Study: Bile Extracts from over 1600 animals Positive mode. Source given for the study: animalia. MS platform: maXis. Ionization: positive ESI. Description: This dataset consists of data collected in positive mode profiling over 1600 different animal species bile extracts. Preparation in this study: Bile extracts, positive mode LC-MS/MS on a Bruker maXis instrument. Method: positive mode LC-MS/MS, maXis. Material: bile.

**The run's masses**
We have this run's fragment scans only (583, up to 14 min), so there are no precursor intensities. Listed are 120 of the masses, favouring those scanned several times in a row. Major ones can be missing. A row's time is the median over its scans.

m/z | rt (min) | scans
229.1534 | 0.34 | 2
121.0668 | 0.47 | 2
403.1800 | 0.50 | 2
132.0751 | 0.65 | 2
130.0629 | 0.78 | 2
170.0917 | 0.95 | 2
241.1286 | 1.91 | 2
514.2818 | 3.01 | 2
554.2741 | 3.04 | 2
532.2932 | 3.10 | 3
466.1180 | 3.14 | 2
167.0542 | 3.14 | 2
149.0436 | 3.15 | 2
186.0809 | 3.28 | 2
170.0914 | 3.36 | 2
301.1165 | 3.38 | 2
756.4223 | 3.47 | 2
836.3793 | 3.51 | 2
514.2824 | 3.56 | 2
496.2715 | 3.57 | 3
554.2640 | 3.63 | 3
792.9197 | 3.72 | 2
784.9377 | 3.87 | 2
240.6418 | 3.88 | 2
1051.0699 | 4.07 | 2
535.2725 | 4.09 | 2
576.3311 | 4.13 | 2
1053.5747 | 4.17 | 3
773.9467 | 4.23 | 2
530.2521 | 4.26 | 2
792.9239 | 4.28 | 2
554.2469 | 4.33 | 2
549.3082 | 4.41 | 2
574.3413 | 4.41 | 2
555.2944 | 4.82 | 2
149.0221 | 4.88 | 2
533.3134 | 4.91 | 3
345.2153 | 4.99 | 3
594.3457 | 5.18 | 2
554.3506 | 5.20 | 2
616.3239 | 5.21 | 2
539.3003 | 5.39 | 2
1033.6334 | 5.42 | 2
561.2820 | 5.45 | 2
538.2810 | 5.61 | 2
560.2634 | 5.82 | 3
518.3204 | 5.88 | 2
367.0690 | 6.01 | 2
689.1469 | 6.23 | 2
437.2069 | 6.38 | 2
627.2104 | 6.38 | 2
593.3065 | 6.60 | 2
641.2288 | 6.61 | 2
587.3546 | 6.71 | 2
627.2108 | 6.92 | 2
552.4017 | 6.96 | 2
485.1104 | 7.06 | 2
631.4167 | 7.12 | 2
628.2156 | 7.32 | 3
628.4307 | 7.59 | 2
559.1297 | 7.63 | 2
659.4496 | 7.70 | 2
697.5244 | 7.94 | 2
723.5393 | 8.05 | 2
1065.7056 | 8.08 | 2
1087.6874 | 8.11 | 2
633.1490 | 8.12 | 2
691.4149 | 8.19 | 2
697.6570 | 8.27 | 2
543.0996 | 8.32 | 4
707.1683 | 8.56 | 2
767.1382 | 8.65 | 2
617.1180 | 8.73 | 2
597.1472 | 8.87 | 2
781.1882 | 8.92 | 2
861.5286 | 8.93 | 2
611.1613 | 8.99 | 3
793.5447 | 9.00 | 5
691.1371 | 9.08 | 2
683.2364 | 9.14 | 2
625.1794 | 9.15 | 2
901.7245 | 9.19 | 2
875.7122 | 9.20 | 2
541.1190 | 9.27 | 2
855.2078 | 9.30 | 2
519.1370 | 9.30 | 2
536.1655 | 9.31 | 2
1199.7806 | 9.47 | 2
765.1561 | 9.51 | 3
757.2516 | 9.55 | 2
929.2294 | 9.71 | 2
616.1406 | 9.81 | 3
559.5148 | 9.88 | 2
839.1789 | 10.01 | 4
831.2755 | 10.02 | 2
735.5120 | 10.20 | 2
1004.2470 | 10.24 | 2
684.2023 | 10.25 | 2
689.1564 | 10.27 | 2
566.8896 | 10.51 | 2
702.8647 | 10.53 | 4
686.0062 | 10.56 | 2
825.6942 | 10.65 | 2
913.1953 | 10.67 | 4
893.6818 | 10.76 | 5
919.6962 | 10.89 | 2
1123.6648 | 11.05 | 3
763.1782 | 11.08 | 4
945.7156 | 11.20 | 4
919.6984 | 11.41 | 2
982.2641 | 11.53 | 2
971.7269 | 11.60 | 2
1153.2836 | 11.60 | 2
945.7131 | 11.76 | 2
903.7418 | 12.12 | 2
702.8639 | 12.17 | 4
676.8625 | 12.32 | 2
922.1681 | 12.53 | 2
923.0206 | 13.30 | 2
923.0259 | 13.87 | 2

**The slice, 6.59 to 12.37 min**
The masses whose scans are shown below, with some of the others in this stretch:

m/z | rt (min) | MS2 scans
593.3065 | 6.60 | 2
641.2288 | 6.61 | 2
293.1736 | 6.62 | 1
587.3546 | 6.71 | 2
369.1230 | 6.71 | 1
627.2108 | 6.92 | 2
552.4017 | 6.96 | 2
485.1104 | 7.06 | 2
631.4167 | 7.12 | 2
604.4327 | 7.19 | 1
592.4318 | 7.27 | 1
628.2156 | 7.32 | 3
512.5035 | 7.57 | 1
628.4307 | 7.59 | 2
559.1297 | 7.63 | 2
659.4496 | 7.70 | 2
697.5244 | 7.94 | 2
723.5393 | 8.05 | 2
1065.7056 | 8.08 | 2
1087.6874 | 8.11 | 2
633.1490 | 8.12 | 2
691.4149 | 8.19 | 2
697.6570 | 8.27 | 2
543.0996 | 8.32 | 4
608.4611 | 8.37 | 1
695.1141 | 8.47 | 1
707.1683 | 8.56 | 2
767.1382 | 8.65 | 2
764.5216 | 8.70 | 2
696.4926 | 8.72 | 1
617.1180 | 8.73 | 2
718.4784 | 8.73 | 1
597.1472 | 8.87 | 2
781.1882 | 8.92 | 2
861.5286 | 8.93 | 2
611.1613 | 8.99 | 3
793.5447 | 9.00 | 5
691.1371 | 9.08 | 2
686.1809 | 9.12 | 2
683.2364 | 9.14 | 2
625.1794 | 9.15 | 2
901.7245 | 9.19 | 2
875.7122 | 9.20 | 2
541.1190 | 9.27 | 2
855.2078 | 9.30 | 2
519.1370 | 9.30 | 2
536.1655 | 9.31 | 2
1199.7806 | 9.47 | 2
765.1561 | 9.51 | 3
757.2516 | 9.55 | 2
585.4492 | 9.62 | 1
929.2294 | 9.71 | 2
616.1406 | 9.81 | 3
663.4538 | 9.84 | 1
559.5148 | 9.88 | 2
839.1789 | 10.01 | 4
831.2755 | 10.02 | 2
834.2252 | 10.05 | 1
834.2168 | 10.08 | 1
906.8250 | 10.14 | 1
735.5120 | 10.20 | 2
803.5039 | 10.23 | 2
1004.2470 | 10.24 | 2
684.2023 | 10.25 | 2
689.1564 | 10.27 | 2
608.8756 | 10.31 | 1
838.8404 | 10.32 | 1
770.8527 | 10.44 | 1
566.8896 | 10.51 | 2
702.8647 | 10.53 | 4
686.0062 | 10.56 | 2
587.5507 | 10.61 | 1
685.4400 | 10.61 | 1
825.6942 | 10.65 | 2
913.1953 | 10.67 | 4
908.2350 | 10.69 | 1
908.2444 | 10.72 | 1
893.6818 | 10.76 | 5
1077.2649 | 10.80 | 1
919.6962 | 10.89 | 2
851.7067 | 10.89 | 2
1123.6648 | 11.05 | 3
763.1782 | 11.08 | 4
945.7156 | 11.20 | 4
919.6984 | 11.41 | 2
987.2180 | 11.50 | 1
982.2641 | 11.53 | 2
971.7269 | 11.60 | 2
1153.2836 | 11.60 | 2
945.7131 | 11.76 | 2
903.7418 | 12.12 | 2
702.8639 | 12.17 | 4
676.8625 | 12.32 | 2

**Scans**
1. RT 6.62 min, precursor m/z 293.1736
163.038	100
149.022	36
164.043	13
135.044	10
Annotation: C17H25O4+; most likely C17H24O4 as [M+H]+. No structure assigned. Class: Benzene and substituted derivatives.
Assigned peaks:
135.044: C8H7O2+
149.022: C8H5O3+
163.038: C9H7O3+

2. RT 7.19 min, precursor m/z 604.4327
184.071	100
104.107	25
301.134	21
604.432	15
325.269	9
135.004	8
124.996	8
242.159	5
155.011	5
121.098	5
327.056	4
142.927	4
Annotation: LPC 24:2, C32H62NO7P, [M+H]+; lysophosphatidylcholine by its class-specific fragments.
Assigned peaks:
104.107: C5H14NO+
604.432: C32H63NO7P+ precursor

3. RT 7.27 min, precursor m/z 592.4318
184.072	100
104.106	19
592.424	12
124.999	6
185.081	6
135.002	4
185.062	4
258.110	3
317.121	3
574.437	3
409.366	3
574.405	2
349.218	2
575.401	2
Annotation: Lipid: LPC 23:1 (C31H62NO7P, [M+H]+).
Assigned peaks:
104.106: C5H14NO+
124.999: C2H6O4P+
184.072: C5H15NO4P+
185.081: C9H13O4+

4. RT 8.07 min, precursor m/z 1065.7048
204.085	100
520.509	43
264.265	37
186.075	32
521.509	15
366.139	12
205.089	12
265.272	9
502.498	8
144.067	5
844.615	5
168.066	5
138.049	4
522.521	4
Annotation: [M+H]+ of C54H100N2O18; a weak lead is CCCCCCCCCCCCCC=CC(O)C(COC1OC(CO)C(OC2OC(CO)C(O)C(OC3OC(CO)C(O)C(O)C3NC(C)=O)C2O)C(O)C1O)NC(=O)CCCCCCCCCCCCCCC or something close to it. Class: Sphingolipids.
Possible structures for C54H100N2O18 [M+H]+ (probability):
CCCCCCCCCCCCCC=CC(O)C(COC1OC(CO)C(OC2OC(CO)C(O)C(OC3OC(CO)C(O)C(O)C3NC(C)=O)C2O)C(O)C1O)NC(=O)CCCCCCCCCCCCCCC 18%
GA2 d18:1/16:0, CCCCCCCCCCCCCC=CC(O)C(COC1OC(CO)C(OC2OC(CO)C(OC3OC(CO)C(O)C(O)C3NC(C)=O)C(O)C2O)C(O)C1O)NC(=O)CCCCCCCCCCCCCCC 17%
something else 65%
Assigned peaks:
168.066: C8H10NO3+
186.075: C8H12NO4+
204.085: C8H14NO5+
264.265: C18H34N+
366.139: C14H24NO10+
502.498: C34H64NO+
844.615: C46H86NO12+

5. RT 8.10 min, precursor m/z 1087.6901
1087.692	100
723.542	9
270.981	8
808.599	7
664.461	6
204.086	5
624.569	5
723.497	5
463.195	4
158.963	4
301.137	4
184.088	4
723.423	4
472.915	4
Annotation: Appears at about the same time as scan 4, and together they fit one molecule, C54H100N2O18, as [M+H]+ there and [M+Na]+ here. [M+Na]+ of C54H100N2O18; a weak lead is CCCCCCCCCCCCCC=CC(O)C(COC1OC(CO)C(OC2OC(CO)C(O)C(OC3OC(CO)C(O)C(O)C3NC(C)=O)C2O)C(O)C1O)NC(=O)CCCCCCCCCCCCCCC or something close to it. Class: Sphingolipids. This ion alone may not settle the call.
Assigned peaks:
204.086: C8H14NO5+
1087.692: C54H100N2NaO18+ precursor

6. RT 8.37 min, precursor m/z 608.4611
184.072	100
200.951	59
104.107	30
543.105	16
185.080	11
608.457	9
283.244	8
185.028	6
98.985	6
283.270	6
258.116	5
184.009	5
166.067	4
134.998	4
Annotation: LPC 24:0, C32H66NO7P, [M+H]+; lysophosphatidylcholine by its class-specific fragments. Branching and the place of the chain on the backbone are not determined.
Assigned peaks:
98.985: H4O4P+
104.107: C5H14NO+
184.072: C5H15NO4P+
185.080: C9H13O4+
608.457: C32H67NO7P+ precursor

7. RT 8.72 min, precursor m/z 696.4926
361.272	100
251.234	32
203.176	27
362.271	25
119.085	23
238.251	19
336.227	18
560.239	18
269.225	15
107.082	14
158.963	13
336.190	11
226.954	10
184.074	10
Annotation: The ion is C39H71NO7P+. Class: Glycerophospholipids.
Assigned peaks:
119.085: C9H11+
238.251: C16H32N+
269.225: C20H29+
336.190: C15H31NO5P+
336.227: C16H35NO4P+
361.272: C23H37O3+

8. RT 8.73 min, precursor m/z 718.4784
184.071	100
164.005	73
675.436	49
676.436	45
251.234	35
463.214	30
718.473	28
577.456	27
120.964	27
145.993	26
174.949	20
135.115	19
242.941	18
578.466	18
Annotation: The ion is C39H70NNaO7P+. Class: Glycerophospholipids. This ion alone may not settle the call.
Assigned peaks:
251.234: C15H32NaO+
577.456: C37H62NaO3+
675.436: C37H65NaO7P+ (loss of C2H5N)
718.473: C39H70NNaO7P+ precursor

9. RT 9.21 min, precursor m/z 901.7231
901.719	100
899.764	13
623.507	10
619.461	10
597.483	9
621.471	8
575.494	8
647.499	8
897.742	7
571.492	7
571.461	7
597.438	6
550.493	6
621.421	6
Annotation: Ion formula probably C57H98NaO6+.

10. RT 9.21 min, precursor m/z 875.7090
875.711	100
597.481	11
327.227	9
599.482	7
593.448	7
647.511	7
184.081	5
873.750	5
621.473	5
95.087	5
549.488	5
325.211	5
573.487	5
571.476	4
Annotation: Ion formula probably C57H95O6+.

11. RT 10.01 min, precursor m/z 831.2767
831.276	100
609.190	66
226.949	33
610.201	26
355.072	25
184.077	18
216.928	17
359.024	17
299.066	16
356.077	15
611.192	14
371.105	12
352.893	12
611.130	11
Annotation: Reads as siloxane background ion. This scan alone may not settle the call.

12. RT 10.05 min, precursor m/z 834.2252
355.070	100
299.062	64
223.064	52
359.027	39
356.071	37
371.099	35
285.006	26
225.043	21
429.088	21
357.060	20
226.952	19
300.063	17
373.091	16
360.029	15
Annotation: Reads as siloxane background ion.

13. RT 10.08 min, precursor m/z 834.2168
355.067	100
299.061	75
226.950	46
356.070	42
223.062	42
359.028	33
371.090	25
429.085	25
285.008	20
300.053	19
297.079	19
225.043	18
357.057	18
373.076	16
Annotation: Reads as siloxane background ion. This scan alone may not settle the call.

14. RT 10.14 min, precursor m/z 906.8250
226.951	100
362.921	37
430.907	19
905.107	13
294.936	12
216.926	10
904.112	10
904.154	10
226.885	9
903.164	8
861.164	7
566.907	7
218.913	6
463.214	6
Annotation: Reads as salt cluster ion. This scan alone may not settle the call.

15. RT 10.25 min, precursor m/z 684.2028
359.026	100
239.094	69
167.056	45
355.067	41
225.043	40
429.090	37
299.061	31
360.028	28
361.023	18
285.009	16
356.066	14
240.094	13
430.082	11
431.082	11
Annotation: Reads as siloxane background ion.

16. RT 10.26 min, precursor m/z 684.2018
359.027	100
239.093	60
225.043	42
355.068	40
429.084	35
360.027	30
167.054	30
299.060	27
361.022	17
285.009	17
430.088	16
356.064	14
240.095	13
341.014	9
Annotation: Reads as siloxane background ion.

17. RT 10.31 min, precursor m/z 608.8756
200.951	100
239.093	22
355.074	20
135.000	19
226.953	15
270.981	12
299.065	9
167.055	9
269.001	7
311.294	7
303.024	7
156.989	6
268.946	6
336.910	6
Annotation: Reads as inorganic or metal-containing ion. This scan alone may not settle the call.

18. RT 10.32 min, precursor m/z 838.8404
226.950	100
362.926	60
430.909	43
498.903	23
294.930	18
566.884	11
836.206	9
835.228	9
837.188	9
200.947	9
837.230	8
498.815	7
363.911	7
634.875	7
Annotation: Reads as salt cluster ion.

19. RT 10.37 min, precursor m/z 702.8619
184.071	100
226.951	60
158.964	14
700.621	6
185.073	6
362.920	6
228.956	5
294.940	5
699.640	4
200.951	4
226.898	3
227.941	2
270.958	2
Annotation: Reads as salt cluster ion. This scan alone may not settle the call.

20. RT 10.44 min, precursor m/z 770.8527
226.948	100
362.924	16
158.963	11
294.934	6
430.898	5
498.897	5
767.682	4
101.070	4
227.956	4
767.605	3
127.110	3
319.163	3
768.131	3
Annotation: Reads as salt cluster ion.

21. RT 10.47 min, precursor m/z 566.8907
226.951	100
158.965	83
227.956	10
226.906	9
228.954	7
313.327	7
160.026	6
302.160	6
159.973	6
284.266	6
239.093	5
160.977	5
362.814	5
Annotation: Reads as salt cluster ion.

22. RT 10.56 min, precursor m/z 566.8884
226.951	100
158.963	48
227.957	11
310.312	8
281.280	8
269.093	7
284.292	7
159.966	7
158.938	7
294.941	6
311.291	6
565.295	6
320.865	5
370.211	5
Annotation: Reads as salt cluster ion. This scan alone may not settle the call.

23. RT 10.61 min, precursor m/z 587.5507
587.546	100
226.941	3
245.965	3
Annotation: Reads as inorganic or metal-containing ion. This scan alone may not settle the call.

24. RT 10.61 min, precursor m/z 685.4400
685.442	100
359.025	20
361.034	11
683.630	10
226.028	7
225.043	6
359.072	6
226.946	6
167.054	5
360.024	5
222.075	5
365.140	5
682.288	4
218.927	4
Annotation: Reads as siloxane background ion. This scan alone may not settle the call.

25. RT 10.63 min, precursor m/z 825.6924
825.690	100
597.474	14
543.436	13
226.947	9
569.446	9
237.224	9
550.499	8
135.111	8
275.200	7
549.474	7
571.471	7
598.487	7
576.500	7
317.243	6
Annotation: Ion formula probably C51H94NaO6+.

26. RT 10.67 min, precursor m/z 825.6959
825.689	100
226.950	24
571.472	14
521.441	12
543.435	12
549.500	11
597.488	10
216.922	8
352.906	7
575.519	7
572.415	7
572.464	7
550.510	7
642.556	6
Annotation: Ion formula probably C51H94NaO6+. This scan alone may not settle the call.

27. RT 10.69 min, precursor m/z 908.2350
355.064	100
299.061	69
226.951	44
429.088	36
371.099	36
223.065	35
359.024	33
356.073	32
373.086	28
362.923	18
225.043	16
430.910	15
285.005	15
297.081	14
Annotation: Reads as siloxane background ion.

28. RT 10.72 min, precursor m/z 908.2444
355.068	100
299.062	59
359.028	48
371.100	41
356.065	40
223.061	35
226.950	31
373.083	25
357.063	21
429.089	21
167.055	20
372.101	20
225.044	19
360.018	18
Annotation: Reads as siloxane background ion.

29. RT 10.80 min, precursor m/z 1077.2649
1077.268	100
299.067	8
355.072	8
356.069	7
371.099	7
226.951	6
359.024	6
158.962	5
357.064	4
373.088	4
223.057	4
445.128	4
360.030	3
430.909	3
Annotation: Reads as siloxane background ion. This scan alone may not settle the call.

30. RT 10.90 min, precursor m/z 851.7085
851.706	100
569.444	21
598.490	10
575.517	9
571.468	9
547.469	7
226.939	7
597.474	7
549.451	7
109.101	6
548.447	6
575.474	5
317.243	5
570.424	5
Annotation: Ion formula probably C53H96NaO6+.

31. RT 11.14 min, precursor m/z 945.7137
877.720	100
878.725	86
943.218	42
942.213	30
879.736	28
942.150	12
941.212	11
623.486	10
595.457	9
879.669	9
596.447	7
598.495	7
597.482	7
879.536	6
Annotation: Ion formula probably C60H97O8+. Some main peaks are unassigned, so the spectrum may be mixed.

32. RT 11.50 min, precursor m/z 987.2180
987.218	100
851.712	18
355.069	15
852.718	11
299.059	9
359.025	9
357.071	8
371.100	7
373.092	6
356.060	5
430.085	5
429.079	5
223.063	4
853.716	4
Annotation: Reads as siloxane background ion. This scan alone may not settle the call.

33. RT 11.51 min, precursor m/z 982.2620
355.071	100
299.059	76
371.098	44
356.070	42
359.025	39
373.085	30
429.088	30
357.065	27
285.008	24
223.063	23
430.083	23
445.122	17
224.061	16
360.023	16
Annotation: Reads as siloxane background ion.

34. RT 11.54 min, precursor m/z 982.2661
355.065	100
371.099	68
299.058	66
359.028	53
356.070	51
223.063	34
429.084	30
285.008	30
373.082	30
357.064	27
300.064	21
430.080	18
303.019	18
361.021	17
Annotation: Reads as siloxane background ion.

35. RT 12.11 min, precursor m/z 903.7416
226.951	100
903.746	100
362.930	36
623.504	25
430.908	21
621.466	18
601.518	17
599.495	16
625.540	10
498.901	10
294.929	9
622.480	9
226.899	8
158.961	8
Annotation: Ion formula probably C59H99O6+. Some main peaks are unassigned, so the spectrum may be mixed.

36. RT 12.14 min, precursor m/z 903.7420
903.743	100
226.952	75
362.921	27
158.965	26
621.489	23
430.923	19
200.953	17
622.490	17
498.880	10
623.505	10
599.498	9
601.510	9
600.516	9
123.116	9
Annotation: Ion formula probably C59H99O6+. This scan alone may not settle the call. Some main peaks are unassigned, so the spectrum may be mixed.

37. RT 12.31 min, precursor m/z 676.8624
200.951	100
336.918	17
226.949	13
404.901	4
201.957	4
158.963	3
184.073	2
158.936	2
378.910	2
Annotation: Reads as inorganic or metal-containing ion.

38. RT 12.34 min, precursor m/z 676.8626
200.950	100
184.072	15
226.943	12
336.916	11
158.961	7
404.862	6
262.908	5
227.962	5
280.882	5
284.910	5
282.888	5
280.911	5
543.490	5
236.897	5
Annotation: Reads as inorganic or metal-containing ion. This scan alone may not settle the call.

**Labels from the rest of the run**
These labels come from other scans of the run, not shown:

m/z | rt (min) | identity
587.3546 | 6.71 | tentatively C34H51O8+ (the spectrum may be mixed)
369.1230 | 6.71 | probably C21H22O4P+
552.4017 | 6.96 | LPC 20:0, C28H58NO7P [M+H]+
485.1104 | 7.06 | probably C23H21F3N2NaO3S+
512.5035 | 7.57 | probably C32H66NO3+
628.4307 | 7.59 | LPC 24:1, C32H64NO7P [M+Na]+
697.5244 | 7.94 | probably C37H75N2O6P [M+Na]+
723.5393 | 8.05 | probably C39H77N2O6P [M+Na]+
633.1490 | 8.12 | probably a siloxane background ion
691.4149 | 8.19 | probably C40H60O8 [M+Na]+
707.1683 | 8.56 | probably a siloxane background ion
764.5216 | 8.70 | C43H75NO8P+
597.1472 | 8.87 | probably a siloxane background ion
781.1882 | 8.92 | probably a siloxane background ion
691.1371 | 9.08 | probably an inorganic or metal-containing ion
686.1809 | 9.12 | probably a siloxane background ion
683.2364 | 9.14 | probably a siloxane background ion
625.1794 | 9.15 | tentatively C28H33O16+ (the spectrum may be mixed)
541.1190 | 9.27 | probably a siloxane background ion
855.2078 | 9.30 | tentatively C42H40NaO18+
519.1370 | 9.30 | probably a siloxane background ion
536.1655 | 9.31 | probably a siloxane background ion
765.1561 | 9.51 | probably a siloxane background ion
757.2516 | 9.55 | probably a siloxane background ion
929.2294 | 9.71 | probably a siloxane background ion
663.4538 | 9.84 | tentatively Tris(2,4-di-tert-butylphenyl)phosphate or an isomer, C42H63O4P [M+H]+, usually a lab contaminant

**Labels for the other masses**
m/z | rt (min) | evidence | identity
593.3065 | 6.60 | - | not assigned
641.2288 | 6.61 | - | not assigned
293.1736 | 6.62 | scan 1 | probably C17H24O4 [M+H]+
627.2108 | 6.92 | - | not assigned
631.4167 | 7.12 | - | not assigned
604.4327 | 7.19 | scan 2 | LPC 24:2, C32H62NO7P [M+H]+
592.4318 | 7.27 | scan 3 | LPC 23:1, C31H62NO7P [M+H]+
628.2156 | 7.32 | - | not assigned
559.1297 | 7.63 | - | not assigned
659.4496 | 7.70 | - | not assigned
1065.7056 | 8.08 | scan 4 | tentatively CCCCCCCCCCCCCC=CC(O)C(COC1OC(CO)C(OC2OC(CO)C(O)C(OC3OC(CO)C(O)C(O)C3NC(C)=O)C2O)C(O)C1O)NC(=O)CCCCCCCCCCCCCCC or an isomer, C54H100N2O18 [M+H]+
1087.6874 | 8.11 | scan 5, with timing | probably [M+Na]+ of the molecule that gives 1065.7056 (C54H100N2O18)
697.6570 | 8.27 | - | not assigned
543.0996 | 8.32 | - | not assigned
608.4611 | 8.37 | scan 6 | LPC 24:0, C32H66NO7P [M+H]+
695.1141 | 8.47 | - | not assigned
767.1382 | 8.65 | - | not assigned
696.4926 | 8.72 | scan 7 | C39H71NO7P+
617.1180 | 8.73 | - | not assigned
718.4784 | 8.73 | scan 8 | probably C39H70NNaO7P+
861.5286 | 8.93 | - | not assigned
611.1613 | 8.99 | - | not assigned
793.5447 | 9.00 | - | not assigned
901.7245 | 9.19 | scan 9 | tentatively C57H98NaO6+
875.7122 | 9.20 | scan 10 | tentatively C57H95O6+
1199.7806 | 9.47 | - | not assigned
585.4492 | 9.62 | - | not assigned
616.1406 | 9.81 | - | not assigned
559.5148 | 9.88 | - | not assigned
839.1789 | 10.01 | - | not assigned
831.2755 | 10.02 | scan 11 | probably a siloxane background ion
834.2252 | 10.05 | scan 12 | probably a siloxane background ion
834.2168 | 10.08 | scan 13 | probably a siloxane background ion
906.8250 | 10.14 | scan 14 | probably a salt cluster ion
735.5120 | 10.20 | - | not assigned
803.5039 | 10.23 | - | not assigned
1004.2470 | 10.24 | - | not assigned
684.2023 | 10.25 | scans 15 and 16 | probably a siloxane background ion
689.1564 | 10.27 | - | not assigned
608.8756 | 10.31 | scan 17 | probably an inorganic or metal-containing ion
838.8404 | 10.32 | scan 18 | probably a salt cluster ion
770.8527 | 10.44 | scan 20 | probably a salt cluster ion
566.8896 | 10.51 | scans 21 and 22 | probably a salt cluster ion
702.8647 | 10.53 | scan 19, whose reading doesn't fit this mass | not assigned
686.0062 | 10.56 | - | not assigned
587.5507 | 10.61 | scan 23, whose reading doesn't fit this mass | not assigned
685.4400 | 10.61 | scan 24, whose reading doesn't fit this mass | not assigned
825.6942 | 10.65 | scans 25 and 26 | tentatively C51H94NaO6+
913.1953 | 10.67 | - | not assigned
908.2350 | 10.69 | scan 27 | probably a siloxane background ion
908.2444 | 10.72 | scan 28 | probably a siloxane background ion
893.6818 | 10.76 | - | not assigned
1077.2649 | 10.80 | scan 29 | probably a siloxane background ion
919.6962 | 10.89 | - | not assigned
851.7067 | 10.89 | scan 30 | tentatively C53H96NaO6+
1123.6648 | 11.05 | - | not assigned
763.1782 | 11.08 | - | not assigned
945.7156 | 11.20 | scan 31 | tentatively C60H97O8+ (the spectrum may be mixed)
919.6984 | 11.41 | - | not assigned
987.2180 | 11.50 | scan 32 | probably a siloxane background ion
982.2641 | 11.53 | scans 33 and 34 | probably a siloxane background ion
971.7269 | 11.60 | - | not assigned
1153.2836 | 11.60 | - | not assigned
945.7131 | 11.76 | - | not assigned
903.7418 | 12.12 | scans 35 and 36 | tentatively C59H99O6+ (the spectrum may be mixed)
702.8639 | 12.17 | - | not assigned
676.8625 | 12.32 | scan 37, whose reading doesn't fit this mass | not assigned

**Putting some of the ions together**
- At 8.08 min, 2 masses probably come from one molecule, tentatively CCCCCCCCCCCCCC=CC(O)C(COC1OC(CO)C(OC2OC(CO)C(O)C(OC3OC(CO)C(O)C(O)C3NC(C)=O)C2O)C(O)C1O)NC(=O)CCCCCCCCCCCCCCC or an isomer (C54H100N2O18): 1065.7056 [M+H]+ and 1087.6874 [M+Na]+.